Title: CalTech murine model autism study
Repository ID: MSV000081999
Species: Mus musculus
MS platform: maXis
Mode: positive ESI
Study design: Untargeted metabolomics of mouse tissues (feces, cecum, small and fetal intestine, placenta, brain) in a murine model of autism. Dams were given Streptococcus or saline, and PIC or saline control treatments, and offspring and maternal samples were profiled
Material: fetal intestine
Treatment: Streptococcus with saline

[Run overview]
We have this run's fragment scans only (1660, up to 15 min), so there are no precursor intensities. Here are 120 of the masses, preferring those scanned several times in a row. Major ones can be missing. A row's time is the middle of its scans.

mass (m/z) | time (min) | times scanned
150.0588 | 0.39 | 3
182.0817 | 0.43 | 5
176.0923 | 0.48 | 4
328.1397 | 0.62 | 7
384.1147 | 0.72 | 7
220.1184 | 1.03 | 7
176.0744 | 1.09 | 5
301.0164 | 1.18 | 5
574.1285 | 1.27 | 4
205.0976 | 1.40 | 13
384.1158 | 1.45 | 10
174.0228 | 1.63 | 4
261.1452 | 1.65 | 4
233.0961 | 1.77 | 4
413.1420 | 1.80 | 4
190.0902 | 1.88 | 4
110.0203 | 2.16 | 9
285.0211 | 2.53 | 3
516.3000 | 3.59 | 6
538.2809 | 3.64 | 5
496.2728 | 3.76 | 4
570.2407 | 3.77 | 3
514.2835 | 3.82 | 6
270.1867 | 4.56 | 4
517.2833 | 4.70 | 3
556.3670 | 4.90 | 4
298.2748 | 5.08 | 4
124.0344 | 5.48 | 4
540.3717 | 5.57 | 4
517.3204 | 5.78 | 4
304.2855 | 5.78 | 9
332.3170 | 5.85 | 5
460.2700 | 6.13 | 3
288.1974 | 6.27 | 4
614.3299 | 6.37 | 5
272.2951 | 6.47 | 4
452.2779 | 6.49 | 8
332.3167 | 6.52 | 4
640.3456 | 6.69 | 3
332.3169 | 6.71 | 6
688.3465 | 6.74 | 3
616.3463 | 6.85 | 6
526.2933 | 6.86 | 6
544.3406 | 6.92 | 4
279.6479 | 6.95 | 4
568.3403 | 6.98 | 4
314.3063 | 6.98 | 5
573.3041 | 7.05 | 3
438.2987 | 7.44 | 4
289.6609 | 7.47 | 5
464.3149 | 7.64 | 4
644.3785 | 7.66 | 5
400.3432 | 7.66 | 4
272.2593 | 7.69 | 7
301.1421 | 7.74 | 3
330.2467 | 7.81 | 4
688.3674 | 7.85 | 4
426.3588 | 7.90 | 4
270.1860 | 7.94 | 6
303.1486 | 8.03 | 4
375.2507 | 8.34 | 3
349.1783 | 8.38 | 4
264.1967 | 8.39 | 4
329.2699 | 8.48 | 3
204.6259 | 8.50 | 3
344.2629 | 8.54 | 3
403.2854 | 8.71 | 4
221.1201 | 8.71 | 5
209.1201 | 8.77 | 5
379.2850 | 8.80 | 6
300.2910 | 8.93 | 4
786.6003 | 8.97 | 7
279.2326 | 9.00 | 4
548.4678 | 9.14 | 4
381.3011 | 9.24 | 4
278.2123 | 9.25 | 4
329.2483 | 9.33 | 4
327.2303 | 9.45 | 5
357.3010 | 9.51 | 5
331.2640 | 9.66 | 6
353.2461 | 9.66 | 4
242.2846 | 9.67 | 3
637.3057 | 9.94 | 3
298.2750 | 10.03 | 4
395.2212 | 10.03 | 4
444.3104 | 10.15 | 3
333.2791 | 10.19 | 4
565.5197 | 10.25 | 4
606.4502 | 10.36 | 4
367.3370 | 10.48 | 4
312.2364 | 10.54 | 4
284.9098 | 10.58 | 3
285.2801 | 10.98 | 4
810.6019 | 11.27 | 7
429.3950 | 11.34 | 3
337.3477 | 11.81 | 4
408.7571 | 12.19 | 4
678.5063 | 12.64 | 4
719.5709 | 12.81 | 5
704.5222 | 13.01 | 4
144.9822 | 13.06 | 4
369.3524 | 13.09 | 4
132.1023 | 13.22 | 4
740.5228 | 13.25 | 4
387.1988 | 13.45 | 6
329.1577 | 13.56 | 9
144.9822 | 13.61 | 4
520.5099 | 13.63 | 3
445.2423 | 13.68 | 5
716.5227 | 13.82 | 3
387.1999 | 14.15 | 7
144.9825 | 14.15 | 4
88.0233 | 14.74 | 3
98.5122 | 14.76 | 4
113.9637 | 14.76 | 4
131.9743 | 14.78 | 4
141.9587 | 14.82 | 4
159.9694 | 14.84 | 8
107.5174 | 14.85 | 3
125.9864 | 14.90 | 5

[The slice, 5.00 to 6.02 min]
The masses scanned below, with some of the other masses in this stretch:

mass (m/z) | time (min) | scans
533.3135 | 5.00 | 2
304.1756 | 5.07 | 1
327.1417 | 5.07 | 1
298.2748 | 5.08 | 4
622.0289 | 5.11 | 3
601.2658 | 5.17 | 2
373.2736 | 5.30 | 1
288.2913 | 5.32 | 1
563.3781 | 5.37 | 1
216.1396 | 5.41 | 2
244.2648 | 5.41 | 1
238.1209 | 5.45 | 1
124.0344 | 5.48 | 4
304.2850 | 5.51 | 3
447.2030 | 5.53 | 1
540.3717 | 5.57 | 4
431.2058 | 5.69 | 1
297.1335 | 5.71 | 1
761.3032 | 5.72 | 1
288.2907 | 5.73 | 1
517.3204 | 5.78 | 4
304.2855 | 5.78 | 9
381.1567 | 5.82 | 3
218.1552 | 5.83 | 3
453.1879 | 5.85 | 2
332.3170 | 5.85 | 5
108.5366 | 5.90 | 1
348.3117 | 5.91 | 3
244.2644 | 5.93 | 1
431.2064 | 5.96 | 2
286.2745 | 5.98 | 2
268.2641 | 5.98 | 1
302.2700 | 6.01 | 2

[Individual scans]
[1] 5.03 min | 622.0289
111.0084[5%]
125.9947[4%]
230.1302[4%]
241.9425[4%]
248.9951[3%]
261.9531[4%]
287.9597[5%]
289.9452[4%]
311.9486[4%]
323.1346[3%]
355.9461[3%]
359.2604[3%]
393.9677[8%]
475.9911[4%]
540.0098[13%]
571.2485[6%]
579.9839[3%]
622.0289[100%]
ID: Precursor loses C3H6 to 579.9839. Low-mass fragments fit 111.0084 C5H3O3+.

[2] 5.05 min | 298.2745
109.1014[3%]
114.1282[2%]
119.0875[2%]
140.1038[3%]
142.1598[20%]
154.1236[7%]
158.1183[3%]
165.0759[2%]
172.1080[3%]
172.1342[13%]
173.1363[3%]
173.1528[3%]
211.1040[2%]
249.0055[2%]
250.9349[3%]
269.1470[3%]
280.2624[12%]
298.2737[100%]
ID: The ion is C18H36NO2+.

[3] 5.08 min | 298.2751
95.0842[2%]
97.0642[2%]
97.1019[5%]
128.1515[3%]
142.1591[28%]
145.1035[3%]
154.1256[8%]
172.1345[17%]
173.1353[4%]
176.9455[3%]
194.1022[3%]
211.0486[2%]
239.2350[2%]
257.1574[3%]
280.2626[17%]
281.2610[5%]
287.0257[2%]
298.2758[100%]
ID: The ion is C18H36NO2+. Confidence 0.99.
Fragment ions: 97.0642: C6H9O+; 97.1019: C7H13+; 142.1591: C9H20N+; 172.1345: C9H18NO2+; 298.2758: C18H36NO2+ (precursor)

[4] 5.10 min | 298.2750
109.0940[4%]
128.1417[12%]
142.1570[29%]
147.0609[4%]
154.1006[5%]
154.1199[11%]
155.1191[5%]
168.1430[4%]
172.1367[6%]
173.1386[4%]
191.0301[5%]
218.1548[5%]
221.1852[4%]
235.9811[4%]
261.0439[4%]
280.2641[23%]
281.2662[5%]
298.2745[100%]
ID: The ion is C18H36NO2+.

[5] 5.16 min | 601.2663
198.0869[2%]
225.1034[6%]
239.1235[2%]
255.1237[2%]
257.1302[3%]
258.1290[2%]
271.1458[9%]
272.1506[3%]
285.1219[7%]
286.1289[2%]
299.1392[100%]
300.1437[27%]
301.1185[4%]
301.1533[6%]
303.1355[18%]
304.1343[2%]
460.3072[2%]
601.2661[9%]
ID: The ion is C33H37N4O7+. Confidence 0.95.
Fragment ions: 225.1034: C14H13N2O+; 271.1458: C16H19N2O2+; 299.1392: C17H19N2O3+; 303.1355: C16H19N2O4+; 601.2661: C33H37N4O7+ (precursor)

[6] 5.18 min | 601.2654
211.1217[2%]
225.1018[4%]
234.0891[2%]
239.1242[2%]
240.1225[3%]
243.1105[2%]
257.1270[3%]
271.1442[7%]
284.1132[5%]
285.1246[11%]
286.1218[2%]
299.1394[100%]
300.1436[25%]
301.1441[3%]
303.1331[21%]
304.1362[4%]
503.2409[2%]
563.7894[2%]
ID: The ion is C33H37N4O7+. Confidence 0.95. Likely class: Tetrapyrroles and derivatives.
Fragment ions: 225.1018: C14H13N2O+; 271.1442: C16H19N2O2+; 284.1132: C13H18NO6+; 285.1246: C16H17N2O3+; 299.1394: C17H19N2O3+; 303.1331: C16H19N2O4+

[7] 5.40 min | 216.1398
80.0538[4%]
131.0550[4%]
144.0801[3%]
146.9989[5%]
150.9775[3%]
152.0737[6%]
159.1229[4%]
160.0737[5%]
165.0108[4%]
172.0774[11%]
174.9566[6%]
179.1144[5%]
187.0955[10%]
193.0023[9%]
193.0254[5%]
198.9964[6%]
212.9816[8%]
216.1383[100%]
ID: Ion formula probably C14H18NO+. This scan alone may not settle the call.

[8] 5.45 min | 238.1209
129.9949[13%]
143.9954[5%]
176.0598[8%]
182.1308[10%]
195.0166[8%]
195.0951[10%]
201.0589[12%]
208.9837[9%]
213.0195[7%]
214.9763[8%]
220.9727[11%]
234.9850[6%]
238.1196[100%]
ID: Ion formula probably C14H17NNaO+. Another ion of the same compound would help confirm this.

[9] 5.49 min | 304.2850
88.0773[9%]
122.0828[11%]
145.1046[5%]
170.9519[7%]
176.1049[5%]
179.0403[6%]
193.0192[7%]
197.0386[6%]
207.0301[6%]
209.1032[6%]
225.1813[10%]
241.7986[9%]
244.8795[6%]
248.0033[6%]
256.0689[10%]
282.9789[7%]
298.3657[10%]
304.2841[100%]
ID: Ion formula probably C17H38NO3+. This scan alone may not settle the call.

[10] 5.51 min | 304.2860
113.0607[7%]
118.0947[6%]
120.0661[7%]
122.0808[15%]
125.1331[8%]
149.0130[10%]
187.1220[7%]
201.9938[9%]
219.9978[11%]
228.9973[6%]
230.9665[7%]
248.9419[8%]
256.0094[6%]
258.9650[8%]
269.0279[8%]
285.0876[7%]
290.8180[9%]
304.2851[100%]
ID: Ion formula probably C17H38NO3+. This scan alone may not settle the call.

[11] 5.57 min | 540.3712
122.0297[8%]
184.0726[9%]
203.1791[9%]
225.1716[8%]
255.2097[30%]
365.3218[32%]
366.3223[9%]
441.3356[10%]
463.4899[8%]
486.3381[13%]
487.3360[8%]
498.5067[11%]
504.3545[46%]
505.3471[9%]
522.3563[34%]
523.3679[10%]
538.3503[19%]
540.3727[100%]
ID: Ion formula probably C30H54NO5S+. This scan alone may not settle the call.

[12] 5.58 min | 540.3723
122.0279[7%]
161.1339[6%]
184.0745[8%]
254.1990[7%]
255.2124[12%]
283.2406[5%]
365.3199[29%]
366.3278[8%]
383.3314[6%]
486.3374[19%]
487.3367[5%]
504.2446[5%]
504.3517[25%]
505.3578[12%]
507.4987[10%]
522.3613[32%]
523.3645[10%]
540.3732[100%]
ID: Ion formula probably C30H54NO5S+. Confidence 0.80.
Fragment ions: 122.0279: C3H8NO2S+; 255.2124: C19H27+; 365.3199: C27H41+; 366.3278: C27H42+•; 383.3314: C27H43O+; 504.3517: C30H50NO3S+; 522.3613: C30H52NO4S+; 540.3732: C30H54NO5S+ (precursor)

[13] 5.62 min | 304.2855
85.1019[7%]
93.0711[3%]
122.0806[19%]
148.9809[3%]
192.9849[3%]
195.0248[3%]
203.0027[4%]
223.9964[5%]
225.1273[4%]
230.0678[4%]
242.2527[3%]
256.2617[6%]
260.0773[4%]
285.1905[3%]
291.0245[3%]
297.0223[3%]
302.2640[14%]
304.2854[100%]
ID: Ion formula probably C17H38NO3+.

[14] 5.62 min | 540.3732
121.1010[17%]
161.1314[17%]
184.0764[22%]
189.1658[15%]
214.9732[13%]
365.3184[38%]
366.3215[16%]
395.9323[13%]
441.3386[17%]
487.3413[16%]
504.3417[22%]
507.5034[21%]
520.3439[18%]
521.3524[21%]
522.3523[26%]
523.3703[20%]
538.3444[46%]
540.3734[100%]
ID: Low-mass fragments fit 121.1010 C9H13+.

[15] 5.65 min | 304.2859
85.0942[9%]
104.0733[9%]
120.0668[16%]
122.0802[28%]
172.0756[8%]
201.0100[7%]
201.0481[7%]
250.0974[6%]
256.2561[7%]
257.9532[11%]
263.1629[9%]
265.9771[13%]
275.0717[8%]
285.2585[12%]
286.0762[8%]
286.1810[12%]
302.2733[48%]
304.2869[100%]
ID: Ion formula probably C17H38NO3+. This scan alone may not settle the call.

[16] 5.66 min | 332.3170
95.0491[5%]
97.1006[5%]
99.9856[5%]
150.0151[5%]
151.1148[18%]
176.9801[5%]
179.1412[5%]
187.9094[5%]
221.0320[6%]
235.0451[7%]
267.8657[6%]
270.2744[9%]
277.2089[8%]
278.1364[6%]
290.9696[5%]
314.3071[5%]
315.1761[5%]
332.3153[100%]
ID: Ion formula probably C19H42NO3+. This scan alone may not settle the call.

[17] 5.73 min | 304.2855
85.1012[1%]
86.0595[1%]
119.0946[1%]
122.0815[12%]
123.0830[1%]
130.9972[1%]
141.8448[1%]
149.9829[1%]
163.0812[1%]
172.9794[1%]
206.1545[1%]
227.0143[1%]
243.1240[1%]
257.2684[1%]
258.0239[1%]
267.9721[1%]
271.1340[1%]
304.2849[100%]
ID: Ion formula probably C17H38NO3+. Confidence 0.74.
Fragment ions: 85.1012: C6H13+; 86.0595: C4H8NO+; 122.0815: C4H12NO3+; 304.2849: C17H38NO3+ (precursor)

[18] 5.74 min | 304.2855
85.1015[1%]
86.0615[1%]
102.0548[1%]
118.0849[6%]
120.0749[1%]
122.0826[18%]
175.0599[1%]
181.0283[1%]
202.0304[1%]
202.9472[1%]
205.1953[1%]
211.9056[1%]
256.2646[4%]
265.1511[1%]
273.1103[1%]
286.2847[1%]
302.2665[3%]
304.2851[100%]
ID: Ion formula probably C17H38NO3+. This scan alone may not settle the call.

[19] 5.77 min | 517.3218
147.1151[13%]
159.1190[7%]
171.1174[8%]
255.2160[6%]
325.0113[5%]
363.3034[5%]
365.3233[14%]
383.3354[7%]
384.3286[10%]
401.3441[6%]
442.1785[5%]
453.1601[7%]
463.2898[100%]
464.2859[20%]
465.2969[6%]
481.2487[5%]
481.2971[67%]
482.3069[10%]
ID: Precursor loses 3 H2O to 463.2898. Low-mass fragments fit 171.1174 C13H15+.

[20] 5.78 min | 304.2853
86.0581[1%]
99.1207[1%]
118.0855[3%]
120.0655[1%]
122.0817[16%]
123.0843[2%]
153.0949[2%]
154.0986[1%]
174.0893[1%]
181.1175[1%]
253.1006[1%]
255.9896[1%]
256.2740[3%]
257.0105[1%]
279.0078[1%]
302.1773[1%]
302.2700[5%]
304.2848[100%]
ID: Ion formula probably C17H38NO3+. Confidence 0.79.
Fragment ions: 120.0655: C4H10NO3+; 122.0817: C4H12NO3+; 304.2848: C17H38NO3+ (precursor)

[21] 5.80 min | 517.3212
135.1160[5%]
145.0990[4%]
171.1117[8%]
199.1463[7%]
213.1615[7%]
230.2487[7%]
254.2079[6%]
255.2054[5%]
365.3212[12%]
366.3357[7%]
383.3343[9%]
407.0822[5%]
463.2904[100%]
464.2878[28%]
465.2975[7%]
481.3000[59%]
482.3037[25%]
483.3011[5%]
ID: Precursor loses 2 H2O to 481.3000, 3 H2O to 463.2904.

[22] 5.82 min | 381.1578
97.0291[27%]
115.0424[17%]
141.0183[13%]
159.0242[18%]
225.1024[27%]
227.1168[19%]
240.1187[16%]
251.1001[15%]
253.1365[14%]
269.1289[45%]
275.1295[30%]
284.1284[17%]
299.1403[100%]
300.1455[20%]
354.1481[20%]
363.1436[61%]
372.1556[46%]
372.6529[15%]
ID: Precursor loses HCN to 354.1481. Low-mass fragments fit 97.0291 C5H5O2+.

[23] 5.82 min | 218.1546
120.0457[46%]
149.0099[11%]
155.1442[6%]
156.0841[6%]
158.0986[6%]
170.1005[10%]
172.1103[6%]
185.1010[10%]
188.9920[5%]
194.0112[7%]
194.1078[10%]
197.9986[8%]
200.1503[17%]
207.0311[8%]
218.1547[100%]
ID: The ion is C14H20NO+. This scan alone may not settle the call.

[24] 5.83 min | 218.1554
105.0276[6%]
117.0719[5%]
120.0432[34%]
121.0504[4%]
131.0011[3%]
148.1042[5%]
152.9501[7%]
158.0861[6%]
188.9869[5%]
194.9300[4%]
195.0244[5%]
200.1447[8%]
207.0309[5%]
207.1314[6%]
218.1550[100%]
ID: The ion is C14H20NO+. This scan alone may not settle the call.

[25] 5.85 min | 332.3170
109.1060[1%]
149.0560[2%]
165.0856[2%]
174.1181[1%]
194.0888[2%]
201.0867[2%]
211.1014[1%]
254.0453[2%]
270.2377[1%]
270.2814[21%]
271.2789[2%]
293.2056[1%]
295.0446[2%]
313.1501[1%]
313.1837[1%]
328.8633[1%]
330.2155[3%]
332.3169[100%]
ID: Ion formula probably C19H42NO3+. This scan alone may not settle the call.

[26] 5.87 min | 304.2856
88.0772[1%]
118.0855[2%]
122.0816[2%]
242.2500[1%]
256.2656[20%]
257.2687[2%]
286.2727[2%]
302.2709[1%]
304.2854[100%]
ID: Ion formula probably C17H38NO3+. This scan alone may not settle the call.

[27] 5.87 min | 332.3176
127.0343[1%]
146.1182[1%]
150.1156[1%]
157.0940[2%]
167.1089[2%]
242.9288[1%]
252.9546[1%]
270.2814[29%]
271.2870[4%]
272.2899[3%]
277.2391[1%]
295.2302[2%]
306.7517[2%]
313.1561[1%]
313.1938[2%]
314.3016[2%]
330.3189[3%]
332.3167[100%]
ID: Ion formula probably C19H42NO3+. This scan alone may not settle the call.

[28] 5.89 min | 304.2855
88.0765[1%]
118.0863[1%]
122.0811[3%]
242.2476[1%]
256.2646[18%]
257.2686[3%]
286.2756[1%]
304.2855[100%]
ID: Tentatively N,N-bis(2-hydroxyethyl)tridecan-1-amine oxide, CCCCCCCCCCCCC[N+]([O-])(CCO)CCO or a related isomer (C17H37NO3, [M+H]+). Confidence 0.52. Likely class: Organonitrogen compounds.
Ranked candidates for C17H37NO3 [M+H]+: N,N-bis(2-hydroxyethyl)tridecan-1-amine oxide, CCCCCCCCCCCCC[N+]([O-])(CCO)CCO: 0.40; not listed: 0.60
Fragment ions: 118.0863: C5H12NO2+; 122.0811: C4H12NO3+; 256.2646: C16H34NO+; 286.2756: C17H36NO2+; 304.2855: C17H38NO3+ (precursor)

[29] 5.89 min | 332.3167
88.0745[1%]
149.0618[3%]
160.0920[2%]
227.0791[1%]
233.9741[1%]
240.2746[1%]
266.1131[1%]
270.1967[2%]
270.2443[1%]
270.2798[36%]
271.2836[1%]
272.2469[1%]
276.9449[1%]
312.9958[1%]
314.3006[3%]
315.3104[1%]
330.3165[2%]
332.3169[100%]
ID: Ion formula probably C19H42NO3+. Confidence 0.80.
Fragment ions: 270.2798: C17H36NO+; 332.3169: C19H42NO3+ (precursor)

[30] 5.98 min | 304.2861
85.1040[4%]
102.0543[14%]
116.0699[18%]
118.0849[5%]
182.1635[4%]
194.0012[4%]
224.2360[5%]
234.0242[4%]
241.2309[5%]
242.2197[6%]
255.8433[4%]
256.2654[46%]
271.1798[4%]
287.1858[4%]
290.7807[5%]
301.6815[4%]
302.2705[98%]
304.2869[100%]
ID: Ion formula probably C17H38NO3+. This scan alone may not settle the call.

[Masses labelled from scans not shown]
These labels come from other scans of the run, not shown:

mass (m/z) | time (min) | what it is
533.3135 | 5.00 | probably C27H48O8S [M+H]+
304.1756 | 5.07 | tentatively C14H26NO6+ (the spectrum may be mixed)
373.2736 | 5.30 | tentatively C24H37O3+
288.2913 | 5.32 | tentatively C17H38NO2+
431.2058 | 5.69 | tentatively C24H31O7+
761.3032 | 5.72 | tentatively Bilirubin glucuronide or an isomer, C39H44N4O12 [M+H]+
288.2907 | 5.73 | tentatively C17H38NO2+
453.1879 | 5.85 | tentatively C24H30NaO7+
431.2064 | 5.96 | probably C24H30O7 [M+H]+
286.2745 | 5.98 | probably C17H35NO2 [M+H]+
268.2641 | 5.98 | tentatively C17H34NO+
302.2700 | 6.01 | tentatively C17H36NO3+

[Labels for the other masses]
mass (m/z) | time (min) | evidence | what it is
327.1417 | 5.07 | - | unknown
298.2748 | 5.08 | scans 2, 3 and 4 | probably C18H36NO2+
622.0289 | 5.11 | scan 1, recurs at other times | unknown (perhaps background, or a peak's tail)
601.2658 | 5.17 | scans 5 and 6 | C33H37N4O7+
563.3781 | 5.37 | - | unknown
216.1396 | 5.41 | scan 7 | tentatively C14H18NO+
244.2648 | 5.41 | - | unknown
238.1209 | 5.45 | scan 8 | tentatively C14H17NNaO+
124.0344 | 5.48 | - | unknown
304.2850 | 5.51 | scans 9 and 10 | tentatively C17H38NO3+
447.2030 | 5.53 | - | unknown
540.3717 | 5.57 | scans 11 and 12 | tentatively C30H54NO5S+
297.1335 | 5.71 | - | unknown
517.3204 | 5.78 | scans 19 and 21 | unknown
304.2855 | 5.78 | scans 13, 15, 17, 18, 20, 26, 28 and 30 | tentatively N,N-bis(2-hydroxyethyl)tridecan-1-amine oxide or an isomer, C17H37NO3 [M+H]+, usually a lab contaminant
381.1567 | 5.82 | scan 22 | unknown
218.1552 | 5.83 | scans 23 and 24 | probably C14H20NO+
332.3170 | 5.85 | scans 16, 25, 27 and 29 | tentatively C19H42NO3+
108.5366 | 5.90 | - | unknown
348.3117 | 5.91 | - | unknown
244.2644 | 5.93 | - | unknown